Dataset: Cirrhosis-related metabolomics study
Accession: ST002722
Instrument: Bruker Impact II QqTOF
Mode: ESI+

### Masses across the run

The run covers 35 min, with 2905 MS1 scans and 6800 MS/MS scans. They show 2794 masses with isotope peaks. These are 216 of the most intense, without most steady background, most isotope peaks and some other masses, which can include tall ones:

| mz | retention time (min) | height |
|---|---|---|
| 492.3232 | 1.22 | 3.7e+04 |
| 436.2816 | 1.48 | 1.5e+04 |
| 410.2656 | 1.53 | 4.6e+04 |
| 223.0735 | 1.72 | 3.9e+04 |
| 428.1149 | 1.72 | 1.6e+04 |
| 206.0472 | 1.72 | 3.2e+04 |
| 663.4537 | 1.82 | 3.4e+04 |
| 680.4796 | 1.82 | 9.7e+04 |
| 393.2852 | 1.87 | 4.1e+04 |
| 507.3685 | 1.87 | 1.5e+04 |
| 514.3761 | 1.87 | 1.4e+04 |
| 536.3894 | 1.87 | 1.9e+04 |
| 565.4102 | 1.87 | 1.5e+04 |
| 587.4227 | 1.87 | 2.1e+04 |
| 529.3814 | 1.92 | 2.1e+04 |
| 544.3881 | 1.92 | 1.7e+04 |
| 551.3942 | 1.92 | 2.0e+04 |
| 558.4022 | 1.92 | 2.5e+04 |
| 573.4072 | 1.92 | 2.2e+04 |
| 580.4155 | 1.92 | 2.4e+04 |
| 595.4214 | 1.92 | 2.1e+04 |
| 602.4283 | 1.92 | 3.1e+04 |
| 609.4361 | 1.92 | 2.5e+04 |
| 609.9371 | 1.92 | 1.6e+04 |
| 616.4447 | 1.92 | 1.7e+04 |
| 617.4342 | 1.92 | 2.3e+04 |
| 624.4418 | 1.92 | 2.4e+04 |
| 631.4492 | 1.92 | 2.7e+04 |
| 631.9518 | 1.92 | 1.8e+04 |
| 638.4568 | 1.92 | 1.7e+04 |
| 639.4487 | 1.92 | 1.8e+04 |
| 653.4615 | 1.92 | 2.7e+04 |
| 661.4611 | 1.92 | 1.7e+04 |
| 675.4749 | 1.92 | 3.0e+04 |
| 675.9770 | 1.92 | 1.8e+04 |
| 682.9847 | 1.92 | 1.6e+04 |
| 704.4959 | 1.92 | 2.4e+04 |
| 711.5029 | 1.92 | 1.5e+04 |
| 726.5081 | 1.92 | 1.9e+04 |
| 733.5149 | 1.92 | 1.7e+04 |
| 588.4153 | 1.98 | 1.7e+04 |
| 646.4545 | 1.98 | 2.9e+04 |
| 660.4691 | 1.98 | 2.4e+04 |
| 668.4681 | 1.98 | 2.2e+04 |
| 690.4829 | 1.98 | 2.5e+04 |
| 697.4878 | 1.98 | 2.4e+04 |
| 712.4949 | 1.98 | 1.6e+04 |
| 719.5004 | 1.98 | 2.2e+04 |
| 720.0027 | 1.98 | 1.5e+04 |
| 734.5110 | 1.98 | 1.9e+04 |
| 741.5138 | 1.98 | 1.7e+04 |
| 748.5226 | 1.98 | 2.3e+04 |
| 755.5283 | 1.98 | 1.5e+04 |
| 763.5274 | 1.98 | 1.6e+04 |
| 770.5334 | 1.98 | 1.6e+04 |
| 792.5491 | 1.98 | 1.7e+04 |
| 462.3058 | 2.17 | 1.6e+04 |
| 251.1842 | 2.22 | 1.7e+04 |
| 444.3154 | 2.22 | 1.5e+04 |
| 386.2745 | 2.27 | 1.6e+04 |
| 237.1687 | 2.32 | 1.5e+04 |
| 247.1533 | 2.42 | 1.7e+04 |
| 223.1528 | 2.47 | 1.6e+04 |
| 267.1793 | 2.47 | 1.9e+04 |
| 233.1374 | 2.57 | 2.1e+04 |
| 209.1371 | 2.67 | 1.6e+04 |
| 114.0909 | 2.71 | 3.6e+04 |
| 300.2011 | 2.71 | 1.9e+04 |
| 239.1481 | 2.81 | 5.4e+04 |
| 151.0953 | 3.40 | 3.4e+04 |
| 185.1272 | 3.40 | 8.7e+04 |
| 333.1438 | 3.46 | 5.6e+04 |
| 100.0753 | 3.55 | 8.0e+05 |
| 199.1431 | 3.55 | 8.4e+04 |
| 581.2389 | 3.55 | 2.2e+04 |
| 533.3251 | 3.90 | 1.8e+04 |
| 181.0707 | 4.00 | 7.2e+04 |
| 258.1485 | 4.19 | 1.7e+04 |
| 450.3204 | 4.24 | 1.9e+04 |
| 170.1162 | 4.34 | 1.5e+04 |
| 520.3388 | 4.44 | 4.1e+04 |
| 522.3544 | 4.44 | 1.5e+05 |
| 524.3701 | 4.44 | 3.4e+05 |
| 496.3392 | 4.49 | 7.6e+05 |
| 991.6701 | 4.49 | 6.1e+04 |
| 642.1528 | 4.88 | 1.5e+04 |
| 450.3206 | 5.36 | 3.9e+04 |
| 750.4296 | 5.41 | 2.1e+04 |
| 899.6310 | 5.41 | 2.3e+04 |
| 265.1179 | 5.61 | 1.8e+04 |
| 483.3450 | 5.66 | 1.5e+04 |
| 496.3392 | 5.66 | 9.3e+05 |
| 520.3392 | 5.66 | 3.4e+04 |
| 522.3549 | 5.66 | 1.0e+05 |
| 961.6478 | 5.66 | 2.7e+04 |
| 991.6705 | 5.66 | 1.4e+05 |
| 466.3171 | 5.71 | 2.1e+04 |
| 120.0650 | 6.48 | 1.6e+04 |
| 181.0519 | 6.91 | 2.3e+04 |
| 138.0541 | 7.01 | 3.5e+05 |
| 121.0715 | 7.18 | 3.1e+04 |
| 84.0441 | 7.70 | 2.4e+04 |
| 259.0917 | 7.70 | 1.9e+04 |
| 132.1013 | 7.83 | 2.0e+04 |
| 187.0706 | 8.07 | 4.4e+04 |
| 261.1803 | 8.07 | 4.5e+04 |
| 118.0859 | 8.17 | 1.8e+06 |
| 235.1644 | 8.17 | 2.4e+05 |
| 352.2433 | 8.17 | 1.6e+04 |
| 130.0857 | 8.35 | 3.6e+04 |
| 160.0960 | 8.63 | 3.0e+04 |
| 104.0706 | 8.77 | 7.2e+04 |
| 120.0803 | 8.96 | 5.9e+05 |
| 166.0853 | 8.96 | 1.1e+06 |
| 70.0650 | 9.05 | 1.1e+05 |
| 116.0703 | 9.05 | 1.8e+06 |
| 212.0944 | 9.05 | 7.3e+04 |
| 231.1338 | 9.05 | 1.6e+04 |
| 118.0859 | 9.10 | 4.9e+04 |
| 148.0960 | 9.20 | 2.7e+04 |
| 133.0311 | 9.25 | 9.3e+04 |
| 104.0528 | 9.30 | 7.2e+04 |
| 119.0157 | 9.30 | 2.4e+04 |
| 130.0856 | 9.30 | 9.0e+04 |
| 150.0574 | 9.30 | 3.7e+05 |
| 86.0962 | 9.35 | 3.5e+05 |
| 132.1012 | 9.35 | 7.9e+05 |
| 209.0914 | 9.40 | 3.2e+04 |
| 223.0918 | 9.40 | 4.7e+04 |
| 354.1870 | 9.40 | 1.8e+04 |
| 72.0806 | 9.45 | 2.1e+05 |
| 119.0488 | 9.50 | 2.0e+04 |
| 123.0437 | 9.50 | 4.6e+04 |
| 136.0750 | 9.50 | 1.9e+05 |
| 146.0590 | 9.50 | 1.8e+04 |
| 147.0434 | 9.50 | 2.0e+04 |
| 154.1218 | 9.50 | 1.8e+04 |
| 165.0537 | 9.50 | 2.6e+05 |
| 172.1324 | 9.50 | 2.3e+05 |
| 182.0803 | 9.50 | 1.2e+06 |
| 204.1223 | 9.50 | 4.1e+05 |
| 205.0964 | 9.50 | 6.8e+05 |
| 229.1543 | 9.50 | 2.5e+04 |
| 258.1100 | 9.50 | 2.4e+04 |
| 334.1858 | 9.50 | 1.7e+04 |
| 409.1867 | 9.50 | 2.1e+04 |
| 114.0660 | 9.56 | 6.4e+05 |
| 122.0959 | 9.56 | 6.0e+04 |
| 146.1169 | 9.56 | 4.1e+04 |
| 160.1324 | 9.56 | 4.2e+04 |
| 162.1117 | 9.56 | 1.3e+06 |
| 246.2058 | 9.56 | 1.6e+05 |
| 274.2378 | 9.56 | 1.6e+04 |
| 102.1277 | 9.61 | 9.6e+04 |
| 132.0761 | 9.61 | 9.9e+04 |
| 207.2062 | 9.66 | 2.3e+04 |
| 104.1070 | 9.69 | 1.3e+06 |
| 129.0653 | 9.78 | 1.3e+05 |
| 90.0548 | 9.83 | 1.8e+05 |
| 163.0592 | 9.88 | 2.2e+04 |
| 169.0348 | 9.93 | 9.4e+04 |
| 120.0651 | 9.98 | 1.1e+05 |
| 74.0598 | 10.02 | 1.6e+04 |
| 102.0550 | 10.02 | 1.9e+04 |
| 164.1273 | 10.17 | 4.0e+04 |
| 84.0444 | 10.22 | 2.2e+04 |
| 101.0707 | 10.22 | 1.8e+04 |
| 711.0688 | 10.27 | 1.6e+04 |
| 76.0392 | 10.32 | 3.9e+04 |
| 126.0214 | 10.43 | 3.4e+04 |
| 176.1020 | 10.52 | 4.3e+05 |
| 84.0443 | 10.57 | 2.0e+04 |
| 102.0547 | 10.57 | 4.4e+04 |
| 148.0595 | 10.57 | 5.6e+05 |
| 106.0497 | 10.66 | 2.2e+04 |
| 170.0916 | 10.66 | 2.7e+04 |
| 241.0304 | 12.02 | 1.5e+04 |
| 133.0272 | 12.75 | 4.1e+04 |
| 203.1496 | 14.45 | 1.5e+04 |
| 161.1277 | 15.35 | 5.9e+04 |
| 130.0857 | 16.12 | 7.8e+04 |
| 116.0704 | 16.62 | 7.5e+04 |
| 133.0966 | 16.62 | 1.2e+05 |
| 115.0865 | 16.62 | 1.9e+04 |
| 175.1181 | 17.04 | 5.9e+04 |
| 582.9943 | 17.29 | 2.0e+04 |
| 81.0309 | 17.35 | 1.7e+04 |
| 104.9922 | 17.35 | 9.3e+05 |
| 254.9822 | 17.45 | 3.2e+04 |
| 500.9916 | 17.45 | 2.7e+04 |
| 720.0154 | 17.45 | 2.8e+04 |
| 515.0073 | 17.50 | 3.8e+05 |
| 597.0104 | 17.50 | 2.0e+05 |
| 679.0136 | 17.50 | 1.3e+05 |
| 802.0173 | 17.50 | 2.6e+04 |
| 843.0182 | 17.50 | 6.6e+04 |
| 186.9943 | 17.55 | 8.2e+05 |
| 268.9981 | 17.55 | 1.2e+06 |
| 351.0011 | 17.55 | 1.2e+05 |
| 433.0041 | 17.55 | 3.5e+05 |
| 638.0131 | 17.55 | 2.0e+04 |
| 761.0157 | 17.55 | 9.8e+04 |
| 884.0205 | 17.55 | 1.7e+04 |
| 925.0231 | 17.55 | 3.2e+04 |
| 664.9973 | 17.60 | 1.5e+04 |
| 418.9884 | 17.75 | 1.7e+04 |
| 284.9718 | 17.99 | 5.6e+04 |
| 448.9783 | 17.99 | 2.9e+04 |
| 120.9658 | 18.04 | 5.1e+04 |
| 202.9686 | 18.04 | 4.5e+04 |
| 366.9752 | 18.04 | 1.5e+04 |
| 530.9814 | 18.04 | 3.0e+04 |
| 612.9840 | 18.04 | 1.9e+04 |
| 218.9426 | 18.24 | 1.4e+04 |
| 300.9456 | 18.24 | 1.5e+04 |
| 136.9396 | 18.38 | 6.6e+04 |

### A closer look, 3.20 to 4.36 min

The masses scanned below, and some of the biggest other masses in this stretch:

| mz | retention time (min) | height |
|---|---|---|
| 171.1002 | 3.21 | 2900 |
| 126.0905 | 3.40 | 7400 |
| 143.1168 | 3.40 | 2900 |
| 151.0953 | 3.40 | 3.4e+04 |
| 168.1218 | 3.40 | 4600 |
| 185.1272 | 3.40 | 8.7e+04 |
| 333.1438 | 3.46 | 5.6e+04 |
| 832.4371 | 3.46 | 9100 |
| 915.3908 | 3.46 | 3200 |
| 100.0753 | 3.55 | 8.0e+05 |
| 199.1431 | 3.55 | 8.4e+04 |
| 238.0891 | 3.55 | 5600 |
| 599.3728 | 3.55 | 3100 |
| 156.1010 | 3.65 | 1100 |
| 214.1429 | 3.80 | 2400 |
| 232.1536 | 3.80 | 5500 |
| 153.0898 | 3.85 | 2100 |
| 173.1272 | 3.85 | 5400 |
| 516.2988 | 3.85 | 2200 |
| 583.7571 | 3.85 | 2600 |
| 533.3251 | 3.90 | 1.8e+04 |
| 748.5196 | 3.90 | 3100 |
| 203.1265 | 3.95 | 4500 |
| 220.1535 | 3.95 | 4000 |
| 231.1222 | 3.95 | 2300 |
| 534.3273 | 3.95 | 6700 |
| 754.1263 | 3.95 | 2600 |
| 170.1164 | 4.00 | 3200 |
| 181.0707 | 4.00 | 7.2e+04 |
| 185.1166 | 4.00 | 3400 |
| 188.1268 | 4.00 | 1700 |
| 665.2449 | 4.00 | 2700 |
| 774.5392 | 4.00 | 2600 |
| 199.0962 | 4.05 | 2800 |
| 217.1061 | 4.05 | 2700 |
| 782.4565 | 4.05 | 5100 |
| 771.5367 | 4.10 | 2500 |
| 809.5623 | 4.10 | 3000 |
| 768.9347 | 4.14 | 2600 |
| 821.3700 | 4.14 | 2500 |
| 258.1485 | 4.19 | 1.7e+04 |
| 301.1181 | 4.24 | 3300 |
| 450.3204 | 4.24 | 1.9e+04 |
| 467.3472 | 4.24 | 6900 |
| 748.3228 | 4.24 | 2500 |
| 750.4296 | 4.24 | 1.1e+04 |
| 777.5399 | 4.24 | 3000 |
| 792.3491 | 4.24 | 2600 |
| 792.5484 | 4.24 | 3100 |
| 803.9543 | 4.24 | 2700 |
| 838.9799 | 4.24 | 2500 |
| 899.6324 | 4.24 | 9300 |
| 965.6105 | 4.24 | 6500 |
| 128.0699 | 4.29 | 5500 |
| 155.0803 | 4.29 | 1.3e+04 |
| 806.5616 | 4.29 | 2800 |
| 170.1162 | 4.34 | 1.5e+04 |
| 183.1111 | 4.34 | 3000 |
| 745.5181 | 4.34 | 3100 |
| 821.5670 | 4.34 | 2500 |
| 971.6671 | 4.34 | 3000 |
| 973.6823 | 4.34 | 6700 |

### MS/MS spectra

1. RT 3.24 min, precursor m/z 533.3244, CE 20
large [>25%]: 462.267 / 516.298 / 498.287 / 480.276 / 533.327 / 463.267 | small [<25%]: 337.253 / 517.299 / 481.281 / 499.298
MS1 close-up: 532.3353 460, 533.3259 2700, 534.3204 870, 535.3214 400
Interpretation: [M+NH4]+ of C26H45NO7S; probably Taurocholic acid, CC(CCC(=O)NCCS(=O)(=O)O)C1CCC2C3C(O)CC4CC(O)CCC4(C)C3CC(O)C12C or a near isomer.
Candidates for C26H45NO7S [M+NH4]+, with the chance of each: Taurocholic acid, CC(CCC(=O)NCCS(=O)(=O)O)C1CCC2C3C(O)CC4CC(O)CCC4(C)C3CC(O)C12C (11%) | CC(CCC(=O)NCCS(=O)(=O)O)C1CCC2C3C(O)CC4CC(O)CCC4(C)C3(O)CCC12C (3%) | something else (86%)
Peak assignments: m/z 462.267 C26H40NO4S+ | m/z 480.276 C26H42NO5S+ (2 H2O + NH3 lost) | m/z 498.287 C26H44NO6S+ (H2O + NH3 lost) | m/z 516.298 C26H46NO7S+ (NH3 lost) | m/z 533.327 C26H49N2O7S+ precursor

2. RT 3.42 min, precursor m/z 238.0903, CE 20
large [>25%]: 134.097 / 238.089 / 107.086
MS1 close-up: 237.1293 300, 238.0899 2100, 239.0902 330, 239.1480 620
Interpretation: Likely formula C12H15NO2S ([M+H]+, ion C12H16NO2S+). A better scan would help confirm this.
Candidates for C12H15NO2S [M+H]+, with the chance of each: 2-(3,5-dimethylphenyl)-1,3-thiazolidine-4-carboxylic acid, Cc1cc(C)cc(C2NC(C(=O)O)CS2)c1 (28%) | 2-(3,4-dimethylphenyl)-1,3-thiazolidine-4-carboxylic acid, Cc1ccc(C2NC(C(=O)O)CS2)cc1C (24%) | 2-(2,5-dimethylphenyl)-1,3-thiazolidine-4-carboxylic acid, Cc1ccc(C)c(C2NC(C(=O)O)CS2)c1 (3%) | something else (45%)
Peak assignments: m/z 107.086 C8H11+ (C4H5NO2S lost) | m/z 134.097 C9H12N+ (C3H4O2S lost) | m/z 238.089 C12H16NO2S+ precursor

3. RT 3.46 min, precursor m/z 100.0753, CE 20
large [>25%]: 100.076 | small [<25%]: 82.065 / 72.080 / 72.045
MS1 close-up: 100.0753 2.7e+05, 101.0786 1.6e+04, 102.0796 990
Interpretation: Ion formula C5H10NO+; adduct and structure open.
Peak assignments: m/z 72.045 C3H6NO+ (C2H4 lost) | m/z 72.080 C4H10N+ (CO lost) | m/z 82.065 C5H8N+ (H2O lost) | m/z 100.076 C5H10NO+ precursor

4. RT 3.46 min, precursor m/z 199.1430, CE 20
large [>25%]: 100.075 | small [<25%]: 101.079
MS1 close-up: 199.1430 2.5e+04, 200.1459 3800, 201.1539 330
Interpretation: Ion formula C10H19N2O2+; adduct and structure open.
Peak assignments: m/z 100.075 C5H10NO+ (C5H9NO lost)

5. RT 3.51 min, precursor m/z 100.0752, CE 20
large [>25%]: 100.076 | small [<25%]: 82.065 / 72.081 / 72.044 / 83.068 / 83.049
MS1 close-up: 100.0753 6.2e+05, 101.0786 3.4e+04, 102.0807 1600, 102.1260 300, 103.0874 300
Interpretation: Ion formula C5H10NO+; adduct and structure open.
Peak assignments: m/z 72.044 C3H6NO+ (C2H4 lost) | m/z 72.081 C4H10N+ (CO lost) | m/z 82.065 C5H8N+ (H2O lost) | m/z 83.049 C5H7O+ (NH3 lost) | m/z 100.076 C5H10NO+ precursor

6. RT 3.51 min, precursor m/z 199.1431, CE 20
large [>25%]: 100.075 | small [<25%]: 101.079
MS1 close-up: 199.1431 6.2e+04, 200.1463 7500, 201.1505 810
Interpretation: Ion formula C10H19N2O2+; adduct and structure open.
Peak assignments: m/z 100.075 C5H10NO+ (C5H9NO lost)

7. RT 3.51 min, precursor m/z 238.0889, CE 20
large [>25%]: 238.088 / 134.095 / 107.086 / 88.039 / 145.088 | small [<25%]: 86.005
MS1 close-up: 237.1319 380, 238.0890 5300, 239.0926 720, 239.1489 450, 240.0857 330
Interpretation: Likely formula C12H15NO2S ([M+H]+, ion C12H16NO2S+). Likely class: Carboxylic acids and derivatives. A better scan would help confirm this.
Candidates for C12H15NO2S [M+H]+, with the chance of each: 2-(3,5-dimethylphenyl)-1,3-thiazolidine-4-carboxylic acid, Cc1cc(C)cc(C2NC(C(=O)O)CS2)c1 (28%) | 2-(3,4-dimethylphenyl)-1,3-thiazolidine-4-carboxylic acid, Cc1ccc(C2NC(C(=O)O)CS2)cc1C (24%) | 2-(2,5-dimethylphenyl)-1,3-thiazolidine-4-carboxylic acid, Cc1ccc(C)c(C2NC(C(=O)O)CS2)c1 (3%) | something else (45%)
Peak assignments: m/z 86.005 C3H4NS+ (C9H12O2 lost) | m/z 88.039 C3H6NO2+ (C9H10S lost) | m/z 107.086 C8H11+ (C4H5NO2S lost) | m/z 134.095 C9H12N+ (C3H4O2S lost) | m/z 238.088 C12H16NO2S+ precursor

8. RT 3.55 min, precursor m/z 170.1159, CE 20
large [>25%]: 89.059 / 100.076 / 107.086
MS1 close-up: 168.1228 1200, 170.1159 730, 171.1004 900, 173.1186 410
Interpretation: Tentative composition C9H16NO2+.
Peak assignments: m/z 100.076 C5H10NO+ (C4H6O lost) | m/z 107.086 C8H11+ (CH5NO2 lost)

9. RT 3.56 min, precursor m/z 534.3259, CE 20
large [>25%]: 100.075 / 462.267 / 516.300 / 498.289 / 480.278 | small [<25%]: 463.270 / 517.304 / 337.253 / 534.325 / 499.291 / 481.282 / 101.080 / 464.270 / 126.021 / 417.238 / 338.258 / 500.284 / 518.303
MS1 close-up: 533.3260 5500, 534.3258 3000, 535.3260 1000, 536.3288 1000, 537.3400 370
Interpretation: Tentatively Taurocholic acid, CC(CCC(=O)NCCS(=O)(=O)O)C1CCC2C3C(O)CC4CC(O)CCC4(C)C3CC(O)C12C or a related isomer (C26H45NO7S, [M+NH4]+). What was isolated is the M+1 isotope of that ion.

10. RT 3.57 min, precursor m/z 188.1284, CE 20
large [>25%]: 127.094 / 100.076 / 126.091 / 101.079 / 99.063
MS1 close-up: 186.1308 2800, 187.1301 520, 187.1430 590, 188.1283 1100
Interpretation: Tentative composition C9H18NO3+. Another ion of the same compound would help confirm this. Much of the strong signal is not assigned to this ion.

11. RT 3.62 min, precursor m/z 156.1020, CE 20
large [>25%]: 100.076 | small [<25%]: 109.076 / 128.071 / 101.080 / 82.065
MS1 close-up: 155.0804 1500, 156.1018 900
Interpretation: Likely formula C8H13NO2 ([M+H]+, ion C8H14NO2+).
Peak assignments: m/z 82.065 C5H8N+ (C3H6O2 lost) | m/z 100.076 C5H10NO+ (C3H4O lost) | m/z 128.071 C6H10NO2+ (C2H4 lost)

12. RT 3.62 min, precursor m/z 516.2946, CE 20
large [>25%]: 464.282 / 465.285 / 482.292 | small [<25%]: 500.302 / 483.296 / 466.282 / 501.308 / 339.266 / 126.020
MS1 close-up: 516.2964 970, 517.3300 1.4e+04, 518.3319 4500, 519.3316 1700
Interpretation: This mass peaks at the same time as that of scan 1, and the two masses fit one molecule, C26H45NO7S, as [M+NH4]+ there and [M+H]+ here. The ion is then C26H46NO7S+.

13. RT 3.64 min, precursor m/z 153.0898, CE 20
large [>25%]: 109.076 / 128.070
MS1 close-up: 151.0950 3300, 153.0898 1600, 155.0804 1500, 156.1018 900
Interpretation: Ion formula C9H13O2+; adduct and structure open. A better scan would help confirm this. Much of the strong signal is not assigned to this ion.

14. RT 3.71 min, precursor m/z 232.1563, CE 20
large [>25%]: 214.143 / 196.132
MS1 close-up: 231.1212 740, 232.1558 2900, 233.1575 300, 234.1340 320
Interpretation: Ion formula C11H22NO4+; adduct and structure open. A better scan would help confirm this.
Peak assignments: m/z 196.132 C11H18NO2+ (2 H2O lost) | m/z 214.143 C11H20NO3+ (H2O lost)

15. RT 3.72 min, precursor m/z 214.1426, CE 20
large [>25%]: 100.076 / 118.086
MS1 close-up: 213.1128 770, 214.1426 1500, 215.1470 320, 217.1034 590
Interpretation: Comes out with scan 14, which has this ion among its fragments, so it may be a piece broken off in the ion source. From this scan alone: Tentative composition C11H20NO3+. Another ion of the same compound would help confirm this.
Peak assignments: m/z 100.076 C5H10NO+ (C6H10O2 lost) | m/z 118.086 C5H12NO2+ (C6H8O lost)

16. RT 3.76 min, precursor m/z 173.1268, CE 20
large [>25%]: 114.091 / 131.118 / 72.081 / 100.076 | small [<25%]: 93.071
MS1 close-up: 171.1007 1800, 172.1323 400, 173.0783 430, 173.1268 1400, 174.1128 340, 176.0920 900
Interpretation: Likely N-(4-acetamidobutyl)acetamide, CC(=O)NCCCCNC(C)=O (C8H16N2O2, [M+H]+).
Candidates for C8H16N2O2 [M+H]+, with the chance of each: N-(4-acetamidobutyl)acetamide, CC(=O)NCCCCNC(C)=O (76%) | something else (24%)
Peak assignments: m/z 72.081 C4H10N+ (C4H7NO2 lost) | m/z 93.071 C7H9+ | m/z 100.076 C5H10NO+ (C3H7NO lost) | m/z 114.091 C6H12NO+ (C2H5NO lost) | m/z 131.118 C6H15N2O+ (C2H2O lost)

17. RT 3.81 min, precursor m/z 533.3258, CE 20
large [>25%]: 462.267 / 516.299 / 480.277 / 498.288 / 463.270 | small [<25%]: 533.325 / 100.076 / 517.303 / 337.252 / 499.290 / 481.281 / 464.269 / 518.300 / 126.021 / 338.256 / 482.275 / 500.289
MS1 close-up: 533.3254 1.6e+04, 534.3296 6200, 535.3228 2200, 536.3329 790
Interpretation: [M+NH4]+ of C26H45NO7S; probably Taurocholic acid, CC(CCC(=O)NCCS(=O)(=O)O)C1CCC2C3C(O)CC4CC(O)CCC4(C)C3CC(O)C12C or a near isomer.
Candidates for C26H45NO7S [M+NH4]+, with the chance of each: Taurocholic acid, CC(CCC(=O)NCCS(=O)(=O)O)C1CCC2C3C(O)CC4CC(O)CCC4(C)C3CC(O)C12C (18%) | CC(CCC(=O)NCCS(=O)(=O)O)C1CCC2C3C(O)CC4CC(O)CCC4(C)C3(O)CCC12C (9%) | CC(CCC(=O)NCCS(=O)(=O)O)C1CCC2C3CC(O)C4CC(O)CCC4(C)C3CC(O)C12C (5%) | something else (68%)
Peak assignments: m/z 100.076 C5H10NO+ | m/z 126.021 C2H8NO3S+ | m/z 462.267 C26H40NO4S+ | m/z 480.277 C26H42NO5S+ (2 H2O + NH3 lost) | m/z 498.288 C26H44NO6S+ (H2O + NH3 lost) | m/z 516.299 C26H46NO7S+ (NH3 lost) | m/z 533.325 C26H49N2O7S+ precursor

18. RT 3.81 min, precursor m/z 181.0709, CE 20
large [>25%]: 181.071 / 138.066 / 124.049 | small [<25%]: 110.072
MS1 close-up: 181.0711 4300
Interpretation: Likely formula C7H8N4O2 ([M+H]+, ion C7H9N4O2+).
Candidates for C7H8N4O2 [M+H]+, with the chance of each: Theobromine, Cn1cnc2c1c(=O)[nH]c(=O)n2C (16%) | 1,7-dimethyl-5H-purine-2,6-dione, CN1C(=O)N=C2N=CN(C)C2C1=O (5%) | 3,8-dimethylimidazo[1,2-a][1,3,5]triazine-2,4-dione, Cn1c(=O)nc2n(C)ccn2c1=O (4%) | 3,9-dimethylpurine-2,6-dione, Cn1cnc2c(=O)[nH]c(=O)n(C)c21 (3%) | Cn1c(O)nc2c1cnc(=O)n2C (in silico) (3%) | something else (69%)
Peak assignments: m/z 110.072 C5H8N3+ (C2HNO2 lost) | m/z 124.049 C5H6N3O+ (C2H3NO lost) | m/z 138.066 C6H8N3O+ (HNCO lost) | m/z 181.071 C7H9N4O2+ precursor

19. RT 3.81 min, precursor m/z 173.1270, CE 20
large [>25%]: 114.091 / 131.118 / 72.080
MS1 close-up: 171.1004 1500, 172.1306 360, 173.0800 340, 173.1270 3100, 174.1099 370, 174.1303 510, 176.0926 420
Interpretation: Likely N-(4-acetamidobutyl)acetamide, CC(=O)NCCCCNC(C)=O (C8H16N2O2, [M+H]+).
Candidates for C8H16N2O2 [M+H]+, with the chance of each: N-(4-acetamidobutyl)acetamide, CC(=O)NCCCCNC(C)=O (78%) | something else (22%)
Peak assignments: m/z 72.080 C4H10N+ (C4H7NO2 lost) | m/z 114.091 C6H12NO+ (C2H5NO lost) | m/z 131.118 C6H15N2O+ (C2H2O lost)

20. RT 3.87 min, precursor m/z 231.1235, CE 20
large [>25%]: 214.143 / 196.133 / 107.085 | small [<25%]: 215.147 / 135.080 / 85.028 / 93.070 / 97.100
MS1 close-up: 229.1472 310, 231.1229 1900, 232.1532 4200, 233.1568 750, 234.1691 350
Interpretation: Tentative composition C11H19O5+. Another ion of the same compound would help confirm this. Much of the strong signal is not assigned to this ion.

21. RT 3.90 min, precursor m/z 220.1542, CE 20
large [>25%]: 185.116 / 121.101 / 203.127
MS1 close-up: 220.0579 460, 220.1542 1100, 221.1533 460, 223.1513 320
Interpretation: Ion formula C10H22NO4+; adduct and structure open.
Candidates for C10H18O4 [M+NH4]+, with the chance of each: Sebacic acid, O=C(O)CCCCCCCCC(=O)O (38%) | 9-hydroxy-10-oxodecanoic acid, O=CC(O)CCCCCCCC(=O)O (5%) | something else (57%)
Peak assignments: m/z 121.101 C9H13+ | m/z 185.116 C10H17O3+ (H2O + NH3 lost) | m/z 203.127 C10H19O4+ (NH3 lost)

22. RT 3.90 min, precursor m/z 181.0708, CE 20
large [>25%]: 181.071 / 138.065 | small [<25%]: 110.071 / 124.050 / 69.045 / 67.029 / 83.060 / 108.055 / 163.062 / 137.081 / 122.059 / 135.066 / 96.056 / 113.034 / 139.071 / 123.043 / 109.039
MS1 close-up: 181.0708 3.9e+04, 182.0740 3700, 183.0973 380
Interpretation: Tentatively Theobromine, Cn1cnc2c1c(=O)[nH]c(=O)n2C or a related isomer (C7H8N4O2, [M+H]+). Likely class: Imidazopyrimidines.
Candidates for C7H8N4O2 [M+H]+, with the chance of each: Theobromine, Cn1cnc2c1c(=O)[nH]c(=O)n2C (28%) | 3,7-dimethyl-9H-purine-6,8-dione, Cn1cnc(=O)c2c1[nH]c(=O)n2C (13%) | 1,6-dimethylimidazo[1,2-a][1,3,5]triazine-2,4-dione, Cc1cnc2n(C)c(=O)[nH]c(=O)n12 (9%) | 1,7-dimethyl-9H-purine-6,8-dione, Cn1cnc2[nH]c(=O)n(C)c2c1=O (6%) | Cn1c(O)nc2c1cnc(=O)n2C (in silico) (6%) | something else (38%)
Peak assignments: m/z 67.029 C3H3N2+ (C4H6N2O2 lost) | m/z 69.045 C3H5N2+ (C4H4N2O2 lost) | m/z 83.060 C4H7N2+ (C3H2N2O2 lost) | m/z 96.056 C4H6N3+ (C3H3NO2 lost) | m/z 108.055 C5H6N3+ (C2H3NO2 lost) | m/z 109.039 C5H5N2O+ (C2H4N2O lost) | m/z 110.071 C5H8N3+ (C2HNO2 lost) | m/z 113.034 C4H5N2O2+ (C3H4N2 lost) | m/z 124.050 C5H6N3O+ (C2H3NO lost) | m/z 135.066 C6H7N4+ (CH2O2 lost) | m/z 137.081 C6H9N4+ (CO2 lost) | m/z 138.065 C6H8N3O+ (HNCO lost) | m/z 163.062 C7H7N4O+ (H2O lost) | m/z 181.071 C7H9N4O2+ precursor

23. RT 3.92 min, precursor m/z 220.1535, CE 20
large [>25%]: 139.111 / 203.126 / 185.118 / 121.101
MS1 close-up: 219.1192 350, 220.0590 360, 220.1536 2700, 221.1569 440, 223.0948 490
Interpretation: Likely formula C10H18O4 ([M+NH4]+, ion C10H22NO4+).
Candidates for C10H18O4 [M+NH4]+, with the chance of each: Sebacic acid, O=C(O)CCCCCCCCC(=O)O (10%) | something else (90%)
Peak assignments: m/z 121.101 C9H13+ | m/z 139.111 C9H15O+ | m/z 185.118 C10H17O3+ (H2O + NH3 lost) | m/z 203.126 C10H19O4+ (NH3 lost)

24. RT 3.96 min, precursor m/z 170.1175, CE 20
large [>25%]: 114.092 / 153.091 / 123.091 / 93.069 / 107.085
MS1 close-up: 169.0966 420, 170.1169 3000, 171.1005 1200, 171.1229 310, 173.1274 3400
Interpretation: Ion formula C9H16NO2+; adduct and structure open.
Peak assignments: m/z 93.069 C7H9+ (C2H7NO2 lost) | m/z 107.085 C8H11+ (CH5NO2 lost) | m/z 114.092 C6H12NO+ (C3H4O lost) | m/z 153.091 C9H13O2+ (NH3 lost)

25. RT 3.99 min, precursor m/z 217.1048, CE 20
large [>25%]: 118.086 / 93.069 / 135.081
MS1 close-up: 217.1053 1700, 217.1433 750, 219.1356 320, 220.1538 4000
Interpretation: Tentative composition C10H17O5+. Another ion of the same compound would help confirm this.
Peak assignments: m/z 93.069 C7H9+ (C3H8O5 lost) | m/z 135.081 C9H11O+

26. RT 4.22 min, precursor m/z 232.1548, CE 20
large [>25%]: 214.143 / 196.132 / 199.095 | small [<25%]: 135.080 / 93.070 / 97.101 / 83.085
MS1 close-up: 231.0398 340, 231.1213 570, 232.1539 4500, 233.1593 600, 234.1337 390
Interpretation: Tentative composition C11H22NO4+. A better scan would help confirm this.
Peak assignments: m/z 83.085 C6H11+ (C5H11NO4 lost) | m/z 93.070 C7H9+ | m/z 97.101 C7H13+ (C4H9NO4 lost) | m/z 135.080 C9H11O+ | m/z 196.132 C11H18NO2+ (2 H2O lost) | m/z 214.143 C11H20NO3+ (H2O lost)

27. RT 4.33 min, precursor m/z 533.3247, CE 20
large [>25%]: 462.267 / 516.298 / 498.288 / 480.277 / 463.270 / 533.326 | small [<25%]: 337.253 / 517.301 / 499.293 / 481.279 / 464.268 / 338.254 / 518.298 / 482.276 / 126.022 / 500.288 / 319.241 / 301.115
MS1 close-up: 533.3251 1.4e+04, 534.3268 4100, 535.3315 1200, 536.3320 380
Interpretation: [M+NH4]+ of C26H45NO7S; probably Taurocholic acid, CC(CCC(=O)NCCS(=O)(=O)O)C1CCC2C3C(O)CC4CC(O)CCC4(C)C3CC(O)C12C or a near isomer.
Candidates for C26H45NO7S [M+NH4]+, with the chance of each: Taurocholic acid, CC(CCC(=O)NCCS(=O)(=O)O)C1CCC2C3C(O)CC4CC(O)CCC4(C)C3CC(O)C12C (11%) | CC(CCC(=O)NCCS(=O)(=O)O)C1CCC2C3C(O)CC4CC(O)CCC4(C)C3(O)CCC12C (3%) | something else (86%)
Peak assignments: m/z 462.267 C26H40NO4S+ | m/z 464.268 C22H42NO7S+ (C4H7N lost) | m/z 480.277 C26H42NO5S+ (2 H2O + NH3 lost) | m/z 498.288 C26H44NO6S+ (H2O + NH3 lost) | m/z 516.298 C26H46NO7S+ (NH3 lost) | m/z 533.326 C26H49N2O7S+ precursor

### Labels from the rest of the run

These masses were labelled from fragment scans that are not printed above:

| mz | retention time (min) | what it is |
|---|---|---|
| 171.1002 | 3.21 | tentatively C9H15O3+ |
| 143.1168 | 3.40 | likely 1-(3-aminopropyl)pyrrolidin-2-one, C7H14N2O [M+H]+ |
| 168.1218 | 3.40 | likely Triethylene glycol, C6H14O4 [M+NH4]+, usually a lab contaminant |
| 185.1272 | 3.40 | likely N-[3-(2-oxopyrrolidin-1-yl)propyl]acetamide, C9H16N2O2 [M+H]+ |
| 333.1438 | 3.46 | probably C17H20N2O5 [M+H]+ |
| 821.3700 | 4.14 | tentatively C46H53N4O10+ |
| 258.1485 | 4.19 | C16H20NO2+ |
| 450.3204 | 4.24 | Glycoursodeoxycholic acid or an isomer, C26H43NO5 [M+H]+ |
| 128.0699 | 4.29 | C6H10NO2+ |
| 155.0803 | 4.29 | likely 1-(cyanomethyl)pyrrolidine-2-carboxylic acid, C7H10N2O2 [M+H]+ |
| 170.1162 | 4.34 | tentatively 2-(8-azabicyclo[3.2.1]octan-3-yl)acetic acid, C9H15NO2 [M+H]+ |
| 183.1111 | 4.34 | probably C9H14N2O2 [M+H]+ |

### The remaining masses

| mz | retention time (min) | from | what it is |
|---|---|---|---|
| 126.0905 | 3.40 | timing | probably [M+H-NH3]+ of the molecule that gives 143.1168 (likely 1-(3-aminopropyl)pyrrolidin-2-one) |
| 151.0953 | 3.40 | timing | probably [M+H]+ of the molecule that gives 168.1218 (likely Triethylene glycol), usually a lab contaminant |
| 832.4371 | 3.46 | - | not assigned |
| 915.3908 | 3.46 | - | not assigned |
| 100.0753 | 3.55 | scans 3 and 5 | C5H10NO+ |
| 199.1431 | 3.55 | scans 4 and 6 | C10H19N2O2+ |
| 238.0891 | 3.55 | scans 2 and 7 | probably C12H15NO2S [M+H]+ |
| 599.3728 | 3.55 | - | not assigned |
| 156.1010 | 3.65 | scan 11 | probably C8H13NO2 [M+H]+ |
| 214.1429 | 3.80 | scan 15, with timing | C11H20NO3+, probably an in-source fragment of the molecule that gives 232.1536 (C11H22NO4+) |
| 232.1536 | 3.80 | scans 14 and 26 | probably C11H22NO4+ |
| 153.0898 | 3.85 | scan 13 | probably C9H13O2+ (the spectrum may be mixed) |
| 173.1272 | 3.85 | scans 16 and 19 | likely N-(4-acetamidobutyl)acetamide, C8H16N2O2 [M+H]+ |
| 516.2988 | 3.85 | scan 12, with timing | probably [M+H]+ of the molecule that gives 533.3251 (likely Taurocholic acid or an isomer) |
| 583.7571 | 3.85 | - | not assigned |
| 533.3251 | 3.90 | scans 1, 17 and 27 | likely Taurocholic acid or an isomer, C26H45NO7S [M+NH4]+ |
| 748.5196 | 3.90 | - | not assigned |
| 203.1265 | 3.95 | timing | probably [M+H]+ of the molecule that gives 220.1535 (C10H18O4) |
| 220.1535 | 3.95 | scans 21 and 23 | probably C10H18O4 [M+NH4]+ |
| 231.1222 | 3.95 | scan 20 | tentatively C11H19O5+ (the spectrum may be mixed) |
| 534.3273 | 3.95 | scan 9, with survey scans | probably an isotope peak of 533.3251 |
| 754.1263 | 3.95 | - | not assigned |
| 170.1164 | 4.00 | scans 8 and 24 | tentatively C9H16NO2+ |
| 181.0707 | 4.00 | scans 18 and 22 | tentatively Theobromine or an isomer, C7H8N4O2 [M+H]+ |
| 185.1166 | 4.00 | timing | probably [M+H-H2O]+ of the molecule that gives 220.1535 (C10H18O4) |
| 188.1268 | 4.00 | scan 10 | tentatively C9H18NO3+ (the spectrum may be mixed) |
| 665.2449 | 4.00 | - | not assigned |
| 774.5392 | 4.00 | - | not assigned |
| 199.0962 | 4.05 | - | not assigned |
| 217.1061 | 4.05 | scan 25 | tentatively C10H17O5+ |
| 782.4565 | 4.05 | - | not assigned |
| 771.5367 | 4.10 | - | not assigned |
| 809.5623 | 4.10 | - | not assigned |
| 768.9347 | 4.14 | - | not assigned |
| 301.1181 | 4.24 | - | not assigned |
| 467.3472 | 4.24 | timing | probably [M+NH4]+ of the molecule that gives 450.3204 (Glycoursodeoxycholic acid or an isomer) |
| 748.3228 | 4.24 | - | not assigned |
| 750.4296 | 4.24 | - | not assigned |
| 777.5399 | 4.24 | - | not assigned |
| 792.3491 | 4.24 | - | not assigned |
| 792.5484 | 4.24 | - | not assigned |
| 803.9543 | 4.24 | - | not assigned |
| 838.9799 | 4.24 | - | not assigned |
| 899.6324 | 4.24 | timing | probably [2M+H]+ of the molecule that gives 450.3204 (Glycoursodeoxycholic acid or an isomer) |
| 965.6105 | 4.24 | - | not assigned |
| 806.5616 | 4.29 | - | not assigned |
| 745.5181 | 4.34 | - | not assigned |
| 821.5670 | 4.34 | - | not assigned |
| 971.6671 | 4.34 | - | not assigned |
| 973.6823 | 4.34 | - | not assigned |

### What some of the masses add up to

- At 3.40 min, 2 masses probably come from one molecule, likely Triethylene glycol (C6H14O4), usually a lab contaminant: 168.1218 [M+NH4]+ and 151.0953 [M+H]+.
- At 3.40 min, 2 masses probably come from one molecule, likely 1-(3-aminopropyl)pyrrolidin-2-one (C7H14N2O): 143.1168 [M+H]+ and 126.0905 [M+H-NH3]+.
- At 3.90 min, 2 masses probably come from one molecule, likely Taurocholic acid or an isomer (C26H45NO7S): 533.3251 [M+NH4]+ and 516.2988 [M+H]+.
- At 3.95 min, 3 masses probably come from one molecule, C10H18O4: 220.1535 [M+NH4]+, 203.1265 [M+H]+ and 185.1166 [M+H-H2O]+.
- At 4.24 min, 3 masses probably come from one molecule, Glycoursodeoxycholic acid or an isomer (C26H43NO5): 450.3204 [M+H]+, 467.3472 [M+NH4]+ and 899.6324 [2M+H]+.